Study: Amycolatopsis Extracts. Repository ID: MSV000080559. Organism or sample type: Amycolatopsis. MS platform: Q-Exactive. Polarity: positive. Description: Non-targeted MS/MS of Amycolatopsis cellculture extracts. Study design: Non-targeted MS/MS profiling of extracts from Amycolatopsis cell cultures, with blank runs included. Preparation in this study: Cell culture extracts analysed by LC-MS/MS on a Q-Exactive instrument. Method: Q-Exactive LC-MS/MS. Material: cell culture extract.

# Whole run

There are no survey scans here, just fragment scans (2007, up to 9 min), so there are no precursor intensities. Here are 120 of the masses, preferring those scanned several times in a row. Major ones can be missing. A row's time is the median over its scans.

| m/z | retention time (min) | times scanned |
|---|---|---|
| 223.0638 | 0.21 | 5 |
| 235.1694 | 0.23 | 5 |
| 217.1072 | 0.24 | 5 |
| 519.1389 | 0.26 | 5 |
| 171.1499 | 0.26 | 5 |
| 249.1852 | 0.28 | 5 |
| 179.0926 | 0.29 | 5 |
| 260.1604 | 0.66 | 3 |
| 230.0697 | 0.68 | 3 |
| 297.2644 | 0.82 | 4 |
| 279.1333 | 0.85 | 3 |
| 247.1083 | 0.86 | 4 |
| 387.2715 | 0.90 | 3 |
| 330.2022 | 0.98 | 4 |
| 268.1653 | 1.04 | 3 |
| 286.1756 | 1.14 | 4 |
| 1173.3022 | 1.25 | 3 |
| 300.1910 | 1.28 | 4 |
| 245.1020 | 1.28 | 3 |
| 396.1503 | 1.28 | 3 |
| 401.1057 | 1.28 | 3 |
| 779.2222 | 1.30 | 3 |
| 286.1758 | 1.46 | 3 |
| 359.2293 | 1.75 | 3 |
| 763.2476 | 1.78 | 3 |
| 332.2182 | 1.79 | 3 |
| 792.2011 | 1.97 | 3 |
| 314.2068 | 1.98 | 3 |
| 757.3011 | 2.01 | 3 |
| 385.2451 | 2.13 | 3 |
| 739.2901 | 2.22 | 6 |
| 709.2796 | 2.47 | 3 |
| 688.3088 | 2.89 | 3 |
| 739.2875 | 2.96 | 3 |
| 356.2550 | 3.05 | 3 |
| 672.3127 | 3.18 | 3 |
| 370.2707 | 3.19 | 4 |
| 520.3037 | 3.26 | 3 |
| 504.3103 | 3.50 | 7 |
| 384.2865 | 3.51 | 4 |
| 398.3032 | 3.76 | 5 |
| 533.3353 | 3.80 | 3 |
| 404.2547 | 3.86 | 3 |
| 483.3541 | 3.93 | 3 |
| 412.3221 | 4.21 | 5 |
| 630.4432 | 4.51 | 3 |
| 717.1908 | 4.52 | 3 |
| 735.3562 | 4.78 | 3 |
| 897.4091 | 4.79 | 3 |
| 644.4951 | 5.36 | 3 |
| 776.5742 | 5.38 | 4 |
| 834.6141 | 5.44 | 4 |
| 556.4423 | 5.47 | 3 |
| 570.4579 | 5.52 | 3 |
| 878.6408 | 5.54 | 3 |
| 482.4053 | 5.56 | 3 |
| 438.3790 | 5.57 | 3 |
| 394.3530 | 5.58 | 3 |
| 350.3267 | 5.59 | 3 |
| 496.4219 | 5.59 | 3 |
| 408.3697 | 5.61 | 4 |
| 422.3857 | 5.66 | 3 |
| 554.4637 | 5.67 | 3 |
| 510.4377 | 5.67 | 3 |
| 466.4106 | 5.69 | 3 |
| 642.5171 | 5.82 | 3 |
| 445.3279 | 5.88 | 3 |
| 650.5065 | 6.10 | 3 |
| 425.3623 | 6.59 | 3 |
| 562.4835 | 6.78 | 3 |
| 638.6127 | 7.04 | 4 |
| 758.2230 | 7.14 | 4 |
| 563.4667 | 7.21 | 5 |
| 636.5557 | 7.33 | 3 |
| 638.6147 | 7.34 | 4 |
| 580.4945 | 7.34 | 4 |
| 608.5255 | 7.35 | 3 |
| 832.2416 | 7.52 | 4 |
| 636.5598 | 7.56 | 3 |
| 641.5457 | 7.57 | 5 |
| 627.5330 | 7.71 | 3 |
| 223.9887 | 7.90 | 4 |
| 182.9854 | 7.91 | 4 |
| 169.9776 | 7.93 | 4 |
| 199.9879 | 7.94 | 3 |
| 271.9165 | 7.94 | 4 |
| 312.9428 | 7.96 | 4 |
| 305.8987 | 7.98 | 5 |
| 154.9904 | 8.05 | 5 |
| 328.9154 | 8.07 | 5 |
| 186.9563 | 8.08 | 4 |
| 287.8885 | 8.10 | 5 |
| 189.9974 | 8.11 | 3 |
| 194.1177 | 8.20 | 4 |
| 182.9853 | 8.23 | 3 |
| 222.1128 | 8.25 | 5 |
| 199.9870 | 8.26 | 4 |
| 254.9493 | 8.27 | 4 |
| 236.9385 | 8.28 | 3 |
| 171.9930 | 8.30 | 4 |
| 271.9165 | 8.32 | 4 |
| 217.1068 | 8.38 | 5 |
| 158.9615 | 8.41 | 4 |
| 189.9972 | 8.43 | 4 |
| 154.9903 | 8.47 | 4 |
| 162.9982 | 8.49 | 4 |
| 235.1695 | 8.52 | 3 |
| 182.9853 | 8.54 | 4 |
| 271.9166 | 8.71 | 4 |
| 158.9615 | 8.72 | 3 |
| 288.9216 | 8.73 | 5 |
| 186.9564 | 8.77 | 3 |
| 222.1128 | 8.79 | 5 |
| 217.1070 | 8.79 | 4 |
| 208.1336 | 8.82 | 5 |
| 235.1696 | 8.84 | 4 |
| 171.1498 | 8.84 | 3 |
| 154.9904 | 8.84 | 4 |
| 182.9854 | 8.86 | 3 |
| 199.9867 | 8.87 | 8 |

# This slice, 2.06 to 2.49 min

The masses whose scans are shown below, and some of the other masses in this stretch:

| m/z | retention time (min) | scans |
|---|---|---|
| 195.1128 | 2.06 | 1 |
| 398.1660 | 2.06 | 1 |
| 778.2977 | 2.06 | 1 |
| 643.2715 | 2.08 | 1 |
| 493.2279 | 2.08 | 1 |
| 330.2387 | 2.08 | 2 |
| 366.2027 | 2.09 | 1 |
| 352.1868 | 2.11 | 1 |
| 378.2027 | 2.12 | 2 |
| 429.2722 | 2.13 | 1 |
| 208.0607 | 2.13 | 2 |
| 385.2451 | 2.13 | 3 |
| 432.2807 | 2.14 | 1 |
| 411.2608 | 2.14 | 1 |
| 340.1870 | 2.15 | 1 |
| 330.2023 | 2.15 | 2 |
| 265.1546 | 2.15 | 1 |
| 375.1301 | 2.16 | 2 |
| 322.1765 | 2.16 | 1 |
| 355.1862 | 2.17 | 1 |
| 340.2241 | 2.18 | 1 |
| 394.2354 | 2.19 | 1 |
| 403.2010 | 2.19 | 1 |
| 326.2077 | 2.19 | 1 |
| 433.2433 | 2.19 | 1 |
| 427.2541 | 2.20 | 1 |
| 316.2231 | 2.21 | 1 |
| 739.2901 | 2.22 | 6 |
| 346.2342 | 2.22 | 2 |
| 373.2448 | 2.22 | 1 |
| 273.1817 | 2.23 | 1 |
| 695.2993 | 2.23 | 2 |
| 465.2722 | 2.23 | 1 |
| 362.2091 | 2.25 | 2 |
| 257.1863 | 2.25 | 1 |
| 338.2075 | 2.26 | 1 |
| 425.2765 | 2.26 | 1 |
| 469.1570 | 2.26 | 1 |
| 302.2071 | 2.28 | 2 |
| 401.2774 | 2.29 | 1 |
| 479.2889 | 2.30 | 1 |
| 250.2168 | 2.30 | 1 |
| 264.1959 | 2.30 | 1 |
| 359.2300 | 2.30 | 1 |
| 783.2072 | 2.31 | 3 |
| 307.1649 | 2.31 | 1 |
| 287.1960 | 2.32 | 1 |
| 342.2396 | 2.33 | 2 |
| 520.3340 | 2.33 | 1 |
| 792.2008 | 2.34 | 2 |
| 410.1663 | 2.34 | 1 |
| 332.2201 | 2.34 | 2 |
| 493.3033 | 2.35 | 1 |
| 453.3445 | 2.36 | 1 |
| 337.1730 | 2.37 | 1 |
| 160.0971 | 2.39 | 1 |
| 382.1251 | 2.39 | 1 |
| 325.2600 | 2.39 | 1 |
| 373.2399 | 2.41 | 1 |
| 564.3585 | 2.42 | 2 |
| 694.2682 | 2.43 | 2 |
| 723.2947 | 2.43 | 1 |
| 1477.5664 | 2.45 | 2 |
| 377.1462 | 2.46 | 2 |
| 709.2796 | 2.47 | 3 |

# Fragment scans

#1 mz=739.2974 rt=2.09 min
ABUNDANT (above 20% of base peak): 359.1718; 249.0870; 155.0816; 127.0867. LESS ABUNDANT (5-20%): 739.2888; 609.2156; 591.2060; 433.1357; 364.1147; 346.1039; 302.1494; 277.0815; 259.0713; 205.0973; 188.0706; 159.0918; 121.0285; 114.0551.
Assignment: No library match. No confident formula. Low-mass fragments fit 159.0918 C10H11N2+, 114.0551 C5H8NO2+.

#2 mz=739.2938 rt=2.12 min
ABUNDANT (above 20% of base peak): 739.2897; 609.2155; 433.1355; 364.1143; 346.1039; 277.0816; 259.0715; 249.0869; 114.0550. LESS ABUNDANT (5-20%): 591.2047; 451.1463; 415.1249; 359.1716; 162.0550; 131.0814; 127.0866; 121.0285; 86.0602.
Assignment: Tentatively Amychelin, O=CN(O)CCCC(NC(=O)C(CO)NC(=O)C(CO)NC(=O)C(CO)NC(=O)C1COC(c2ccccc2O)=N1)C(=O)NC1CCCN(O)C1=O or a related isomer (C30H42N8O14, [M+H]+). Confidence 0.52.
Peaks: 86.0602 C4H8NO+; 114.0550 C5H8NO2+; 121.0285 C7H5O2+; 127.0866 C6H11N2O+; 131.0814 C5H11N2O2+; 162.0550 C9H8NO2+; 249.0869 C12H13N2O4+; 277.0816 C13H13N2O5+; 739.2897 C30H43N8O14+ (precursor)
Chance of each structure for C30H42N8O14 [M+H]+: Amychelin, O=CN(O)CCCC(NC(=O)C(CO)NC(=O)C(CO)NC(=O)C(CO)NC(=O)C1COC(c2ccccc2O)=N1)C(=O)NC1CCCN(O)C1=O, p=0.42; none of these, p=0.58

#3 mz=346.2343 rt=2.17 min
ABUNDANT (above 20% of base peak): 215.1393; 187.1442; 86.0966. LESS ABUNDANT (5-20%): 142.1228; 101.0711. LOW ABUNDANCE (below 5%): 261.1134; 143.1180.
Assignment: Tentatively Thr-Ile-Leu, CCC(C)C(NC(=O)C(N)C(C)O)C(=O)NC(CC(C)C)C(=O)O or a related isomer (C16H31N3O5, [M+H]+). Confidence 0.51.
Peaks: 86.0966 C5H12N+; 101.0711 C4H9N2O+; 142.1228 C8H16NO+; 143.1180 C7H15N2O+; 187.1442 C9H19N2O2+ loss of C7H13NO3; 215.1393 C10H19N2O3+ loss of C6H13NO2
Chance of each structure for C16H31N3O5 [M+H]+: Thr-Ile-Leu, CCC(C)C(NC(=O)C(N)C(C)O)C(=O)NC(CC(C)C)C(=O)O, p=0.09; Thr-Ile-Ile, CCC(C)C(NC(=O)C(NC(=O)C(N)C(C)O)C(C)CC)C(=O)O, p=0.05; Thr-Leu-Leu, CC(C)CC(NC(=O)C(CC(C)C)NC(=O)C(N)C(C)O)C(=O)O, p=0.05; Thr-Leu-Ile, CCC(C)C(NC(=O)C(CC(C)C)NC(=O)C(N)C(C)O)C(=O)O, p=0.04; none of these, p=0.77

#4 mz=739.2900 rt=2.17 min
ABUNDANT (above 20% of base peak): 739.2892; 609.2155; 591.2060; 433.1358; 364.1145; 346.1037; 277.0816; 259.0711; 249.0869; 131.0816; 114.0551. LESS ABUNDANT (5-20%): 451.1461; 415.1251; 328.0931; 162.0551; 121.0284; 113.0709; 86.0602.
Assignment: Tentatively Amychelin, O=CN(O)CCCC(NC(=O)C(CO)NC(=O)C(CO)NC(=O)C(CO)NC(=O)C1COC(c2ccccc2O)=N1)C(=O)NC1CCCN(O)C1=O or a related isomer (C30H42N8O14, [M+H]+). Confidence 0.52.
Peaks: 86.0602 C4H8NO+; 113.0709 C5H9N2O+; 114.0551 C5H8NO2+; 121.0284 C7H5O2+; 131.0816 C5H11N2O2+; 162.0551 C9H8NO2+; 249.0869 C12H13N2O4+; 259.0711 C13H11N2O4+; 277.0816 C13H13N2O5+; 739.2892 C30H43N8O14+ (precursor)
Chance of each structure for C30H42N8O14 [M+H]+: Amychelin, O=CN(O)CCCC(NC(=O)C(CO)NC(=O)C(CO)NC(=O)C(CO)NC(=O)C1COC(c2ccccc2O)=N1)C(=O)NC1CCCN(O)C1=O, p=0.42; none of these, p=0.58

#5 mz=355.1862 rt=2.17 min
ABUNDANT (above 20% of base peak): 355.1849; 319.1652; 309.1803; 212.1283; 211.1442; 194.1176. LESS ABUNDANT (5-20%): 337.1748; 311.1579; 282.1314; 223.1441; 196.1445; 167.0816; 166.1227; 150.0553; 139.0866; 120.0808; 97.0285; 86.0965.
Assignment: C17H27N2O6+; most likely C17H26N2O6 as [M+H]+. No structure assigned. Confidence 0.82.
Peaks: 86.0965 C5H12N+; 97.0285 C5H5O2+; 120.0808 C8H10N+; 139.0866 C7H11N2O+; 150.0553 C8H8NO2+; 166.1227 C10H16NO+ loss of C7H11NO5; 167.0816 C8H11N2O2+ loss of C9H16O4; 194.1176 C11H16NO2+ loss of C6H11NO4; 211.1442 C11H19N2O2+ loss of C6H8O4; 212.1283 C11H18NO3+ loss of C6H9NO3; 223.1441 C12H19N2O2+ loss of C5H8O4; 309.1803 C16H25N2O4+ loss of CH2O2; 319.1652 C17H23N2O4+ loss of 2 H2O; 337.1748 C17H25N2O5+ loss of H2O; 355.1849 C17H27N2O6+ (precursor)
Chance of each structure for C17H26N2O6 [M+H]+: CC(C)CC1C(=O)N2CCCC2C2(O)OC(C(=O)O)(C(C)C)C(=O)N12, p=0.27; none of these, p=0.73

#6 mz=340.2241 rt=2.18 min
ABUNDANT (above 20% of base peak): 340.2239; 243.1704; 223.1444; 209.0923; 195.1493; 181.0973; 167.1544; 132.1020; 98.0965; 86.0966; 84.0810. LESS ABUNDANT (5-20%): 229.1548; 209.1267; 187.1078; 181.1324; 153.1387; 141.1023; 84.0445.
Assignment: C17H30N3O4+; most likely C17H29N3O4 as [M+H]+. No structure assigned. Confidence 0.94.
Peaks: 84.0445 C4H6NO+; 84.0810 C5H10N+; 86.0966 C5H12N+; 98.0965 C6H12N+; 132.1020 C6H14NO2+; 141.1023 C7H13N2O+ loss of C10H17NO3; 153.1387 C9H17N2+ loss of C8H13NO4; 167.1544 C10H19N2+ loss of C7H11NO4; 181.0973 C9H13N2O2+ loss of C8H17NO2; 187.1078 C8H15N2O3+ loss of C9H15NO; 195.1493 C11H19N2O+ loss of C6H11NO3; 209.0923 C10H13N2O3+ loss of C7H17NO; 223.1444 C12H19N2O2+ loss of C5H11NO2; 229.1548 C11H21N2O3+ loss of C6H9NO; 243.1704 C12H23N2O3+ loss of C5H7NO; 340.2239 C17H30N3O4+ (precursor)

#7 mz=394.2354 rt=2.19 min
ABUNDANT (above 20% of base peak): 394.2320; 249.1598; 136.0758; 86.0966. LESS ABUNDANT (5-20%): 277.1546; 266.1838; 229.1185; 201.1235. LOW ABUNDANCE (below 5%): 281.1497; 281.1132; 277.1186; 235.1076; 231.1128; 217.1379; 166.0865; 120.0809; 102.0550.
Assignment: Tentatively Ile-Tyr-Val, CCC(C)C(N)C(=O)NC(Cc1ccc(O)cc1)C(=O)NC(C(=O)O)C(C)C or a related isomer (C20H31N3O5, [M+H]+). Confidence 0.52.
Peaks: 86.0966 C5H12N+; 102.0550 C4H8NO2+; 120.0809 C8H10N+; 136.0758 C8H10NO+; 166.0865 C9H12NO2+; 201.1235 C9H17N2O3+ loss of C11H15NO2; 229.1185 C10H17N2O4+ loss of C10H15NO; 231.1128 C13H15N2O2+ loss of C7H17NO3; 235.1076 C12H15N2O3+ loss of C8H17NO2; 249.1598 C14H21N2O2+ loss of C6H11NO3; 277.1186 C14H17N2O4+ loss of C6H15NO; 277.1546 C15H21N2O3+ loss of C5H11NO2; 281.1132 C13H17N2O5+ loss of C7H15N; 281.1497 C14H21N2O4+ loss of C6H11NO; 394.2320 C20H32N3O5+ (precursor)
Chance of each structure for C20H31N3O5 [M+H]+: Ile-Tyr-Val, CCC(C)C(N)C(=O)NC(Cc1ccc(O)cc1)C(=O)NC(C(=O)O)C(C)C, p=0.28; Tyr-Ile-Val, CCC(C)C(NC(=O)C(N)Cc1ccc(O)cc1)C(=O)NC(C(=O)O)C(C)C, p=0.05; Leu-Tyr-Val, CC(C)CC(N)C(=O)NC(Cc1ccc(O)cc1)C(=O)NC(C(=O)O)C(C)C, p=0.05; Tyr-Leu-Val, CC(C)CC(NC(=O)C(N)Cc1ccc(O)cc1)C(=O)NC(C(=O)O)C(C)C, p=0.04; none of these, p=0.58

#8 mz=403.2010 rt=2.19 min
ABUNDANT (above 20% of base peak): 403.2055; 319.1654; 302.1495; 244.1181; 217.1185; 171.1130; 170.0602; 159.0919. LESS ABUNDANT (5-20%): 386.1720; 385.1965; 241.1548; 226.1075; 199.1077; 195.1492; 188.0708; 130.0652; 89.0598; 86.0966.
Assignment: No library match. Candidate ion formulas, none certain: C17H31N4O5S+ 0.57. Top candidate: [M+H]+ of C17H30N4O5S. Assuming C17H31N4O5S+: assigned product ions: 319.1654 C17H23N2O4+, 302.1495 C16H20N3O3+, 244.1181 C11H18NO5+, 241.1548 C12H21N2O3+, 226.1075 C11H16NO4+, 217.1185 C9H17N2O4+, 199.1077 C9H15N2O3+, 195.1492 C11H19N2O+, 188.0708 C11H10NO2+, 171.1130 C8H15N2O2+, 159.0919 C10H11N2+, 130.0652 C9H8N+, 86.0966 C5H12N+.

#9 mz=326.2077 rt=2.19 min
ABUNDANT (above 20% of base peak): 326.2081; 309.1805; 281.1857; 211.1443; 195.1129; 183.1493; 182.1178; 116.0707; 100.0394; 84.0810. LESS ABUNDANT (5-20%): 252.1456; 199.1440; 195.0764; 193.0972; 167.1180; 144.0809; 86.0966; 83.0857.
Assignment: C16H28N3O4+; most likely C16H27N3O4 as [M+H]+. No structure assigned. Confidence 0.93.
Peaks: 83.0857 C6H11+; 84.0810 C5H10N+; 86.0966 C5H12N+; 100.0394 C4H6NO2+; 116.0707 C5H10NO2+; 144.0809 C10H10N+; 167.1180 C9H15N2O+ loss of C7H13NO3; 182.1178 C10H16NO2+ loss of C6H12N2O2; 183.1493 C10H19N2O+ loss of C6H9NO3; 193.0972 C10H13N2O2+ loss of C6H15NO2; 195.0764 C9H11N2O3+ loss of C7H17NO; 195.1129 C10H15N2O2+ loss of C6H13NO2; 199.1440 C10H19N2O2+ loss of C6H9NO2; 211.1443 C11H19N2O2+ loss of C5H9NO2; 281.1857 C15H25N2O3+ loss of CH3NO; 309.1805 C16H25N2O4+ loss of NH3; 326.2081 C16H28N3O4+ (precursor)
Chance of each structure for C16H27N3O4 [M+H]+: Pro-Ile-Pro, CCC(C)C(NC(=O)C1CCCN1)C(=O)N1CCCC1C(=O)O, p=0.07; Pro-Leu-Pro, CC(C)CC(NC(=O)C1CCCN1)C(=O)N1CCCC1C(=O)O, p=0.05; Leu-Pro-Pro, CC(C)CC(N)C(=O)N1CCCC1C(=O)N1CCCC1C(=O)O, p=0.03; none of these, p=0.85

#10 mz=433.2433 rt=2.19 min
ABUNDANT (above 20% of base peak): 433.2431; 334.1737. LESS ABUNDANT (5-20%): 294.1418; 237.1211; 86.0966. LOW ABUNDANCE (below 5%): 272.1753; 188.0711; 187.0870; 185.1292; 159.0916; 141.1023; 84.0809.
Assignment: C20H34N4NaO5+; most likely C20H34N4O5 as [M+Na]+. No structure assigned. Confidence 0.85.
Peaks: 86.0966 C5H12N+; 141.1023 C7H13N2O+; 159.0916 C10H11N2+; 237.1211 C10H18N2NaO3+ loss of C10H16N2O2; 272.1753 C16H22N3O+; 294.1418 C12H21N3NaO4+ loss of C8H13NO; 334.1737 C15H25N3NaO4+ loss of C5H9NO; 433.2431 C20H34N4NaO5+ (precursor)

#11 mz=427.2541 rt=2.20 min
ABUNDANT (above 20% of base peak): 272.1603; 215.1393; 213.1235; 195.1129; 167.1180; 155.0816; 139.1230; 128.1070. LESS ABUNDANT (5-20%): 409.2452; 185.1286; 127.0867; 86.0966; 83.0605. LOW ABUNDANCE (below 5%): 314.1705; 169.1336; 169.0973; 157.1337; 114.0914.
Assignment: C20H35N4O6+; most likely C20H34N4O6 as [M+H]+. No structure assigned. Confidence 0.82.
Peaks: 83.0605 C4H7N2+; 86.0966 C5H12N+; 114.0914 C6H12NO+; 127.0867 C6H11N2O+; 128.1070 C7H14NO+; 139.1230 C8H15N2+; 155.0816 C7H11N2O2+; 157.1337 C8H17N2O+; 167.1180 C9H15N2O+; 169.0973 C8H13N2O2+; 169.1336 C9H17N2O+; 185.1286 C9H17N2O2+; 195.1129 C10H15N2O2+; 213.1235 C10H17N2O3+; 215.1393 C10H19N2O3+; 272.1603 C12H22N3O4+ loss of C8H13NO2; 409.2452 C20H33N4O5+ loss of H2O

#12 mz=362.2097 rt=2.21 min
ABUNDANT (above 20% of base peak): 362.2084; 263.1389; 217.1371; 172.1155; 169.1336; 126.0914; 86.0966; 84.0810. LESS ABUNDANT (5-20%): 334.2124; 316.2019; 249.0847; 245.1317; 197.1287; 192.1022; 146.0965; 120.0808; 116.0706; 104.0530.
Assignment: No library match. No confident formula. Low-mass fragments fit 146.0965 C10H12N+, 120.0808 C8H10N+, 116.0706 C5H10NO2+, 86.0966 C5H12N+, 84.0810 C5H10N+. Commonly read as 86.0966 (leucine or isoleucine immonium), 84.0810 (lysine or pipecolate immonium), though other structures fit.

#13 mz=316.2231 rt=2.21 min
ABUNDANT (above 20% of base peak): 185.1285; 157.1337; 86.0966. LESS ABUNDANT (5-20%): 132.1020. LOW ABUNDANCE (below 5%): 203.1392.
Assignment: C15H30N3O4+; most likely C15H29N3O4 as [M+H]+. No structure assigned. Confidence 0.99.
Peaks: 86.0966 C5H12N+; 132.1020 C6H14NO2+ loss of C9H16N2O2; 157.1337 C8H17N2O+ loss of C7H13NO3; 185.1285 C9H17N2O2+ loss of C6H13NO2
Chance of each structure for C15H29N3O4 [M+H]+: Ala-Ile-Ile, CCC(C)C(NC(=O)C(NC(=O)C(C)N)C(C)CC)C(=O)O, p=0.08; Ala-Ile-Leu, CCC(C)C(NC(=O)C(C)N)C(=O)NC(CC(C)C)C(=O)O, p=0.06; Ala-Leu-Ile, CCC(C)C(NC(=O)C(CC(C)C)NC(=O)C(C)N)C(=O)O, p=0.05; Ala-Leu-Leu, CC(C)CC(NC(=O)C(CC(C)C)NC(=O)C(C)N)C(=O)O, p=0.03; none of these, p=0.78

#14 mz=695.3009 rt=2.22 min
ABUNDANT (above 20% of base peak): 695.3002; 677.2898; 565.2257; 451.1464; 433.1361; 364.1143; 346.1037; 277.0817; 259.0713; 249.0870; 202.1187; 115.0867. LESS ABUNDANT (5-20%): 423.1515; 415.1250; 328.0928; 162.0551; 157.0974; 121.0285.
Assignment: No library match. Candidate ion formulas, none certain: C28H47N4O16+ 0.34; C39H44N4O6P+ 0.09. Mass differences fit H2O to 677.2898. Low-mass fragments fit 157.0974 C7H13N2O2+, 115.0867 C5H11N2O+.

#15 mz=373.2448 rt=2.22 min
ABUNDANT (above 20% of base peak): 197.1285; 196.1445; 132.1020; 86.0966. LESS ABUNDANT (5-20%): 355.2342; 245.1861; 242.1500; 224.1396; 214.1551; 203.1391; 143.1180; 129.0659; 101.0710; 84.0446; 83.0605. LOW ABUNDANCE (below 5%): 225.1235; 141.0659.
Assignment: Tentatively Gln-Leu-Ile, CCC(C)C(NC(=O)C(CC(C)C)NC(=O)C(N)CCC(N)=O)C(=O)O or a related isomer (C17H32N4O5, [M+H]+). Confidence 0.51. Class: Carboxylic acids and derivatives.
Peaks: 83.0605 C4H7N2+; 84.0446 C4H6NO+; 86.0966 C5H12N+; 101.0710 C4H9N2O+; 129.0659 C5H9N2O2+; 132.1020 C6H14NO2+; 141.0659 C6H9N2O2+; 143.1180 C7H15N2O+; 196.1445 C10H18N3O+ loss of C7H15NO4; 197.1285 C10H17N2O2+ loss of C7H16N2O3; 203.1391 C9H19N2O3+ loss of C8H14N2O2; 214.1551 C10H20N3O2+ loss of C7H13NO3; 224.1396 C11H18N3O2+ loss of C6H15NO3; 225.1235 C11H17N2O3+ loss of C6H16N2O2; 242.1500 C11H20N3O3+ loss of C6H13NO2; 245.1861 C12H25N2O3+ loss of C5H8N2O2; 355.2342 C17H31N4O4+ loss of H2O

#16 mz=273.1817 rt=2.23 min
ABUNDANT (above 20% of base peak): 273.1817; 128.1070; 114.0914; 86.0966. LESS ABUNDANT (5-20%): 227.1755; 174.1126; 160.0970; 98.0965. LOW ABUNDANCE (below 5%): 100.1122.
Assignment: C13H25N2O4+; most likely C13H24N2O4 as [M+H]+. No structure assigned. Confidence 0.98. Class: Carboxylic acids and derivatives.
Peaks: 86.0966 C5H12N+ loss of C8H13NO4; 98.0965 C6H12N+ loss of C7H13NO4; 114.0914 C6H12NO+ loss of C7H13NO3; 128.1070 C7H14NO+ loss of C6H11NO3; 160.0970 C7H14NO3+ loss of C6H11NO; 174.1126 C8H16NO3+ loss of C5H9NO; 227.1755 C12H23N2O2+ loss of CH2O2; 273.1817 C13H25N2O4+ (precursor)

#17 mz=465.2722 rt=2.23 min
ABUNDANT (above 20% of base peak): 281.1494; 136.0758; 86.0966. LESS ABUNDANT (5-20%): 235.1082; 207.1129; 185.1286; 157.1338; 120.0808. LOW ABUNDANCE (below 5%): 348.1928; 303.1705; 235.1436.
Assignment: C23H37N4O6+; most likely C23H36N4O6 as [M+H]+. No structure assigned. Confidence 0.82.
Peaks: 86.0966 C5H12N+; 120.0808 C8H10N+; 136.0758 C8H10NO+; 157.1338 C8H17N2O+; 185.1286 C9H17N2O2+; 207.1129 C11H15N2O2+; 235.1082 C12H15N2O3+; 281.1494 C14H21N2O4+ loss of C9H16N2O2; 348.1928 C18H26N3O4+ loss of C5H11NO2

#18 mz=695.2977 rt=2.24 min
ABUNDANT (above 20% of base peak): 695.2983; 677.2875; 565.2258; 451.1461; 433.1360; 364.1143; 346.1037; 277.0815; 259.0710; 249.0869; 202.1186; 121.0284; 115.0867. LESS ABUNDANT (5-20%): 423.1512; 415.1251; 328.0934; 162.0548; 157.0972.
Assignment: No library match. Candidate ion formulas, none certain: C28H47N4O16+ 0.44. Mass differences fit H2O to 677.2875. Low-mass fragments fit 115.0867 C5H11N2O+.

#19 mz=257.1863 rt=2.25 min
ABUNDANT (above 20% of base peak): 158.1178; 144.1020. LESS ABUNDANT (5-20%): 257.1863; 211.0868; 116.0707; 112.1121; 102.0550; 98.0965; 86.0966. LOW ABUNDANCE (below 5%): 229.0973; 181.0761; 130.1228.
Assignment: C13H25N2O3+; most likely C13H24N2O3 as [M+H]+. No structure assigned. Confidence 0.96. Class: Carboxylic acids and derivatives.
Peaks: 86.0966 C5H12N+ loss of C8H13NO3; 98.0965 C6H12N+ loss of C7H13NO3; 102.0550 C4H8NO2+ loss of C9H17NO; 112.1121 C7H14N+ loss of C6H11NO3; 116.0707 C5H10NO2+ loss of C8H15NO; 130.1228 C7H16NO+ loss of C6H9NO2; 144.1020 C7H14NO2+ loss of C6H11NO; 158.1178 C8H16NO2+ loss of C5H9NO; 257.1863 C13H25N2O3+ (precursor)
Chance of each structure for C13H24N2O3 [M+H]+: CC(C)CC(NC(C)C(=O)N1CCCC1)C(=O)O, p=0.45; none of these, p=0.55

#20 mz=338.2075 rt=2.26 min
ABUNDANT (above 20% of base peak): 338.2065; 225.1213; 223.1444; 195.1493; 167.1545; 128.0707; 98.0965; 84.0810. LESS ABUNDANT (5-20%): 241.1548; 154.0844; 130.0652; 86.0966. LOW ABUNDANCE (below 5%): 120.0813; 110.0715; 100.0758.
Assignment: Comes out with scan 13, and the two masses fit one molecule, C15H29N3O4, as [M+H]+ there and [M+Na]+ here. Going by this scan only: C17H28N3O4+; most likely C17H27N3O4 as [M+H]+. No structure assigned. Confidence 0.93.
Peaks: 84.0810 C5H10N+; 86.0966 C5H12N+; 98.0965 C6H12N+; 128.0707 C6H10NO2+; 130.0652 C9H8N+; 167.1545 C10H19N2+ loss of C7H9NO4; 195.1493 C11H19N2O+ loss of C6H9NO3; 223.1444 C12H19N2O2+ loss of C5H9NO2; 241.1548 C12H21N2O3+ loss of C5H7NO; 338.2065 C17H28N3O4+ (precursor)

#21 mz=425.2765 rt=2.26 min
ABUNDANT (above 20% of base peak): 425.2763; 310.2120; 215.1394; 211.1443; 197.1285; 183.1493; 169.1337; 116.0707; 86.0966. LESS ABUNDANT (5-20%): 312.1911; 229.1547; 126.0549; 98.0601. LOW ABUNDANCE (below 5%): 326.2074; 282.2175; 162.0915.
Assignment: C21H37N4O5+; most likely C21H36N4O5 as [M+H]+. No structure assigned. Confidence 1.00.
Peaks: 86.0966 C5H12N+; 98.0601 C5H8NO+; 116.0707 C5H10NO2+; 126.0549 C6H8NO2+; 169.1337 C9H17N2O+; 183.1493 C10H19N2O+; 197.1285 C10H17N2O2+; 211.1443 C11H19N2O2+; 215.1394 C10H19N2O3+; 229.1547 C11H21N2O3+ loss of C10H16N2O2; 282.2175 C15H28N3O2+ loss of C6H9NO3; 310.2120 C16H28N3O3+ loss of C5H9NO2; 312.1911 C15H26N3O4+ loss of C6H11NO; 326.2074 C16H28N3O4+ loss of C5H9NO; 425.2763 C21H37N4O5+ (precursor)
Chance of each structure for C21H36N4O5 [M+H]+: CC(C)CC(N)C(=O)N1CCCC1C(=O)NC(C(=O)N1CCCC1C(=O)O)C(C)C (in silico), p=0.14; CCC(C)C(N)C(=O)N1CCCC1C(=O)NC(C(=O)N1CCCC1C(=O)O)C(C)C (in silico), p=0.04; none of these, p=0.82

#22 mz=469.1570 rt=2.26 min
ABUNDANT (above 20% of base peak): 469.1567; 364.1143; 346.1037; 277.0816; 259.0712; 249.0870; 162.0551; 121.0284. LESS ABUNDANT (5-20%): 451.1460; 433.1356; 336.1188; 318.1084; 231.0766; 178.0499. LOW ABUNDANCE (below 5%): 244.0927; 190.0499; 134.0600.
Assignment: C19H25N4O10+; most likely C19H24N4O10 as [M+H]+. No structure assigned. Confidence 1.00.
Peaks: 121.0284 C7H5O2+; 134.0600 C8H8NO+; 162.0551 C9H8NO2+; 178.0499 C9H8NO3+; 190.0499 C10H8NO3+; 231.0766 C12H11N2O3+; 249.0870 C12H13N2O4+; 259.0712 C13H11N2O4+; 277.0816 C13H13N2O5+ loss of C6H12N2O5; 318.1084 C15H16N3O5+ loss of C4H9NO5; 336.1188 C15H18N3O6+ loss of C4H7NO4; 346.1037 C16H16N3O6+ loss of C3H9NO4; 364.1143 C16H18N3O7+ loss of C3H7NO3; 433.1356 C19H21N4O8+ loss of 2 H2O; 451.1460 C19H23N4O9+ loss of H2O; 469.1567 C19H25N4O10+ (precursor)

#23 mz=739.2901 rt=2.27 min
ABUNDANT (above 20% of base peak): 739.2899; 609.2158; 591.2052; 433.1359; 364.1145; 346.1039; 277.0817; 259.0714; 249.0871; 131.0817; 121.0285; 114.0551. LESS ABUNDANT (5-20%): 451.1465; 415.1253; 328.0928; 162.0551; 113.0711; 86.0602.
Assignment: Tentatively Amychelin, O=CN(O)CCCC(NC(=O)C(CO)NC(=O)C(CO)NC(=O)C(CO)NC(=O)C1COC(c2ccccc2O)=N1)C(=O)NC1CCCN(O)C1=O or a related isomer (C30H42N8O14, [M+H]+). Confidence 0.52.
Peaks: 86.0602 C4H8NO+; 113.0711 C5H9N2O+; 114.0551 C5H8NO2+; 121.0285 C7H5O2+; 131.0817 C5H11N2O2+; 162.0551 C9H8NO2+; 277.0817 C13H13N2O5+; 739.2899 C30H43N8O14+ (precursor)
Chance of each structure for C30H42N8O14 [M+H]+: Amychelin, O=CN(O)CCCC(NC(=O)C(CO)NC(=O)C(CO)NC(=O)C(CO)NC(=O)C1COC(c2ccccc2O)=N1)C(=O)NC1CCCN(O)C1=O, p=0.42; none of these, p=0.58

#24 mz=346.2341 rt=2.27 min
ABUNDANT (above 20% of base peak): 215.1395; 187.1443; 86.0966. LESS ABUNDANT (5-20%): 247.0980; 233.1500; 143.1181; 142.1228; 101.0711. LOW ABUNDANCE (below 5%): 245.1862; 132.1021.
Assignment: Tentatively Thr-Ile-Leu, CCC(C)C(NC(=O)C(N)C(C)O)C(=O)NC(CC(C)C)C(=O)O or a related isomer (C16H31N3O5, [M+H]+). Confidence 0.51.
Peaks: 86.0966 C5H12N+; 101.0711 C4H9N2O+; 142.1228 C8H16NO+; 143.1181 C7H15N2O+; 187.1443 C9H19N2O2+ loss of C7H13NO3; 215.1395 C10H19N2O3+ loss of C6H13NO2; 233.1500 C10H21N2O4+ loss of C6H11NO
Chance of each structure for C16H31N3O5 [M+H]+: Thr-Ile-Leu, CCC(C)C(NC(=O)C(N)C(C)O)C(=O)NC(CC(C)C)C(=O)O, p=0.09; Thr-Ile-Ile, CCC(C)C(NC(=O)C(NC(=O)C(N)C(C)O)C(C)CC)C(=O)O, p=0.05; Thr-Leu-Leu, CC(C)CC(NC(=O)C(CC(C)C)NC(=O)C(N)C(C)O)C(=O)O, p=0.05; Thr-Leu-Ile, CCC(C)C(NC(=O)C(CC(C)C)NC(=O)C(N)C(C)O)C(=O)O, p=0.04; none of these, p=0.77

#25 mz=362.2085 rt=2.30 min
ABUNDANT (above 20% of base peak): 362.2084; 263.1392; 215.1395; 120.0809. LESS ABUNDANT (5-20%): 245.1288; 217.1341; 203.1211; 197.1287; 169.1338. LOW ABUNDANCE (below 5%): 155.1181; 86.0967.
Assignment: C19H28N3O4+; most likely C19H27N3O4 as [M+H]+. No structure assigned. Confidence 0.97.
Peaks: 120.0809 C8H10N+; 169.1338 C9H17N2O+ loss of C10H11NO3; 197.1287 C10H17N2O2+ loss of C9H11NO2; 215.1395 C10H19N2O3+ loss of C9H9NO; 217.1341 C13H17N2O+ loss of C6H11NO3; 245.1288 C14H17N2O2+ loss of C5H11NO2; 263.1392 C14H19N2O3+ loss of C5H9NO; 362.2084 C19H28N3O4+ (precursor)
Chance of each structure for C19H27N3O4 [M+H]+: Val-Pro-Phe, CC(C)C(N)C(=O)N1CCCC1C(=O)NC(Cc1ccccc1)C(=O)O, p=0.49; Val-Phe-Pro, CC(C)C(N)C(=O)NC(Cc1ccccc1)C(=O)N1CCCC1C(=O)O, p=0.04; Phe-Pro-Val, CC(C)C(NC(=O)C1CCCN1C(=O)C(N)Cc1ccccc1)C(=O)O, p=0.04; none of these, p=0.43

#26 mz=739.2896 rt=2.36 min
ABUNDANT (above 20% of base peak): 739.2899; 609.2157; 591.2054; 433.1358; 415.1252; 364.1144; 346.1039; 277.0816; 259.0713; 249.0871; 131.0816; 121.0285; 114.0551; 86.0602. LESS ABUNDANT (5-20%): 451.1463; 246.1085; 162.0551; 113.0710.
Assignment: Tentatively Amychelin, O=CN(O)CCCC(NC(=O)C(CO)NC(=O)C(CO)NC(=O)C(CO)NC(=O)C1COC(c2ccccc2O)=N1)C(=O)NC1CCCN(O)C1=O or a related isomer (C30H42N8O14, [M+H]+). Confidence 0.52.
Peaks: 86.0602 C4H8NO+; 113.0710 C5H9N2O+; 114.0551 C5H8NO2+; 121.0285 C7H5O2+; 131.0816 C5H11N2O2+; 162.0551 C9H8NO2+; 246.1085 C9H16N3O5+; 259.0713 C13H11N2O4+; 277.0816 C13H13N2O5+; 739.2899 C30H43N8O14+ (precursor)
Chance of each structure for C30H42N8O14 [M+H]+: Amychelin, O=CN(O)CCCC(NC(=O)C(CO)NC(=O)C(CO)NC(=O)C(CO)NC(=O)C1COC(c2ccccc2O)=N1)C(=O)NC1CCCN(O)C1=O, p=0.42; none of these, p=0.58

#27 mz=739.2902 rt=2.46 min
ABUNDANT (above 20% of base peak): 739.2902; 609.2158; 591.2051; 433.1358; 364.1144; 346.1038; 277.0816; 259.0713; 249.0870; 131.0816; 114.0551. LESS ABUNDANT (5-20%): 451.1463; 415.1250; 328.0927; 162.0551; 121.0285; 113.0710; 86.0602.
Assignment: Tentatively Amychelin, O=CN(O)CCCC(NC(=O)C(CO)NC(=O)C(CO)NC(=O)C(CO)NC(=O)C1COC(c2ccccc2O)=N1)C(=O)NC1CCCN(O)C1=O or a related isomer (C30H42N8O14, [M+H]+). Confidence 0.52.
Peaks: 86.0602 C4H8NO+; 113.0710 C5H9N2O+; 114.0551 C5H8NO2+; 121.0285 C7H5O2+; 131.0816 C5H11N2O2+; 162.0551 C9H8NO2+; 249.0870 C12H13N2O4+; 259.0713 C13H11N2O4+; 277.0816 C13H13N2O5+; 739.2902 C30H43N8O14+ (precursor)
Chance of each structure for C30H42N8O14 [M+H]+: Amychelin, O=CN(O)CCCC(NC(=O)C(CO)NC(=O)C(CO)NC(=O)C(CO)NC(=O)C1COC(c2ccccc2O)=N1)C(=O)NC1CCCN(O)C1=O, p=0.42; none of these, p=0.58

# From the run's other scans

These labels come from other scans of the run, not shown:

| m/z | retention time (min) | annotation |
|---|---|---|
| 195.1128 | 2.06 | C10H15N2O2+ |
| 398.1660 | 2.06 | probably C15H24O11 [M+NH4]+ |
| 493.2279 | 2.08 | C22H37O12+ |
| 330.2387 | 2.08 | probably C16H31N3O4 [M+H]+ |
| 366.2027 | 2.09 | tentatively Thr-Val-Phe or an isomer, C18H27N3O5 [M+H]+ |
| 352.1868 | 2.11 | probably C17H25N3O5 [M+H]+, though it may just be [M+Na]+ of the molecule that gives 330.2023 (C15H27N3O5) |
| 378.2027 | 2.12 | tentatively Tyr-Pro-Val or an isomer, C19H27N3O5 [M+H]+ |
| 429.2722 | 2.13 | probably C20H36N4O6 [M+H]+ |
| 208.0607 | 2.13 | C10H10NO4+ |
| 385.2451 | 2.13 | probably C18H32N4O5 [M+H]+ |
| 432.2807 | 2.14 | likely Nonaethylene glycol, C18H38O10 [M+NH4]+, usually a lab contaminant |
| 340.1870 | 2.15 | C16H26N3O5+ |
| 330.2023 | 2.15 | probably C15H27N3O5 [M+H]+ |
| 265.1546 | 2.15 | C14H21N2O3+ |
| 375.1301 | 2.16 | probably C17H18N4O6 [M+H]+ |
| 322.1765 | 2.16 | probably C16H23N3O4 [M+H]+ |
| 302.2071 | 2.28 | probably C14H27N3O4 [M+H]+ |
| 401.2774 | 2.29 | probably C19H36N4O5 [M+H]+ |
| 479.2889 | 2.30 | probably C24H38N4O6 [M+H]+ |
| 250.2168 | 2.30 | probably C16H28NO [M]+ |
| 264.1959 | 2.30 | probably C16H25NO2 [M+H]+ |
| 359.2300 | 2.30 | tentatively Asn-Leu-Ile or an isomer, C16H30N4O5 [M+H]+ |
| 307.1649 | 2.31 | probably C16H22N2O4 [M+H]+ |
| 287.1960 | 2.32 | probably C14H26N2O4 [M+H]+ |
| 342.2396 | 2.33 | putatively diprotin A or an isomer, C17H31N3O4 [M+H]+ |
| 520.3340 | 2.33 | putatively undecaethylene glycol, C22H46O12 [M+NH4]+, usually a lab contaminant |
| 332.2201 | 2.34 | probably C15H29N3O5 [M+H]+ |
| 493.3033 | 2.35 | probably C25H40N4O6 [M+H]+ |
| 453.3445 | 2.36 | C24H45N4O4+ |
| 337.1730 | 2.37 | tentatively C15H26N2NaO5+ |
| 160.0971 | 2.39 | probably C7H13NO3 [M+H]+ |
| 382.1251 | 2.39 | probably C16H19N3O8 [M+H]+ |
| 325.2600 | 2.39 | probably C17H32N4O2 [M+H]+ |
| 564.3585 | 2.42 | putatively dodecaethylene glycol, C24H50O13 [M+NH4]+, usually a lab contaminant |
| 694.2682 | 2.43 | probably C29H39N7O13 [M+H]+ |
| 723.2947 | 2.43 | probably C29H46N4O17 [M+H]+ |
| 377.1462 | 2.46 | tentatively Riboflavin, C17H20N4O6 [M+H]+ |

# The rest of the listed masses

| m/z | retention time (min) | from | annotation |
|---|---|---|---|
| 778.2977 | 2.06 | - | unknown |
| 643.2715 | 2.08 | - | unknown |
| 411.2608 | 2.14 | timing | probably [M+H]+ of the molecule that gives 433.2433 (C20H34N4O5) |
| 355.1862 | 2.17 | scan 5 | probably C17H26N2O6 [M+H]+ |
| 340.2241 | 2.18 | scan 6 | probably C17H29N3O4 [M+H]+ |
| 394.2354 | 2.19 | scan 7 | tentatively Ile-Tyr-Val or an isomer, C20H31N3O5 [M+H]+ |
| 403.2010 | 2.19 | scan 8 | unknown |
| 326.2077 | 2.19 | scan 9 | probably C16H27N3O4 [M+H]+ |
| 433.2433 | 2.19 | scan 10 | probably C20H34N4O5 [M+Na]+ |
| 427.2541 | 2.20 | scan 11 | probably C20H34N4O6 [M+H]+ |
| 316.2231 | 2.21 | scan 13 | probably C15H29N3O4 [M+H]+ |
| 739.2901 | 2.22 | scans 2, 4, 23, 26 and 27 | tentatively Amychelin or an isomer, C30H42N8O14 [M+H]+ |
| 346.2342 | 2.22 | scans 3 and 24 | tentatively Thr-Ile-Leu or an isomer, C16H31N3O5 [M+H]+ |
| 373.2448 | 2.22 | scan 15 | tentatively Gln-Leu-Ile or an isomer, C17H32N4O5 [M+H]+ |
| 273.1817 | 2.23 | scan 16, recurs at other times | probably C13H24N2O4 [M+H]+ (perhaps background, or a peak's tail) |
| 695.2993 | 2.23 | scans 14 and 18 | unknown |
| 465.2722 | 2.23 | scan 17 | probably C23H36N4O6 [M+H]+ |
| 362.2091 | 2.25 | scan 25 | probably C19H27N3O4 [M+H]+ |
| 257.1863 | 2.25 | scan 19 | probably C13H24N2O3 [M+H]+ |
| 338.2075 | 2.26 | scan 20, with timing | probably C17H27N3O4 [M+H]+, though it may just be [M+Na]+ of the molecule that gives 316.2231 (C15H29N3O4) |
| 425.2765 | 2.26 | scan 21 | probably C21H36N4O5 [M+H]+ |
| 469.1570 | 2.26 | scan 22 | probably C19H24N4O10 [M+H]+ |
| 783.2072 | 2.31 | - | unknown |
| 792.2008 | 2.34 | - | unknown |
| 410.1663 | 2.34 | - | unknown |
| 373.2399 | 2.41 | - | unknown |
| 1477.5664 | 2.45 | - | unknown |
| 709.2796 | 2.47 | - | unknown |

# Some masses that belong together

- At 2.19 min, 2 masses probably come from one molecule, C20H34N4O5: 433.2433 [M+Na]+ and 411.2608 [M+H]+.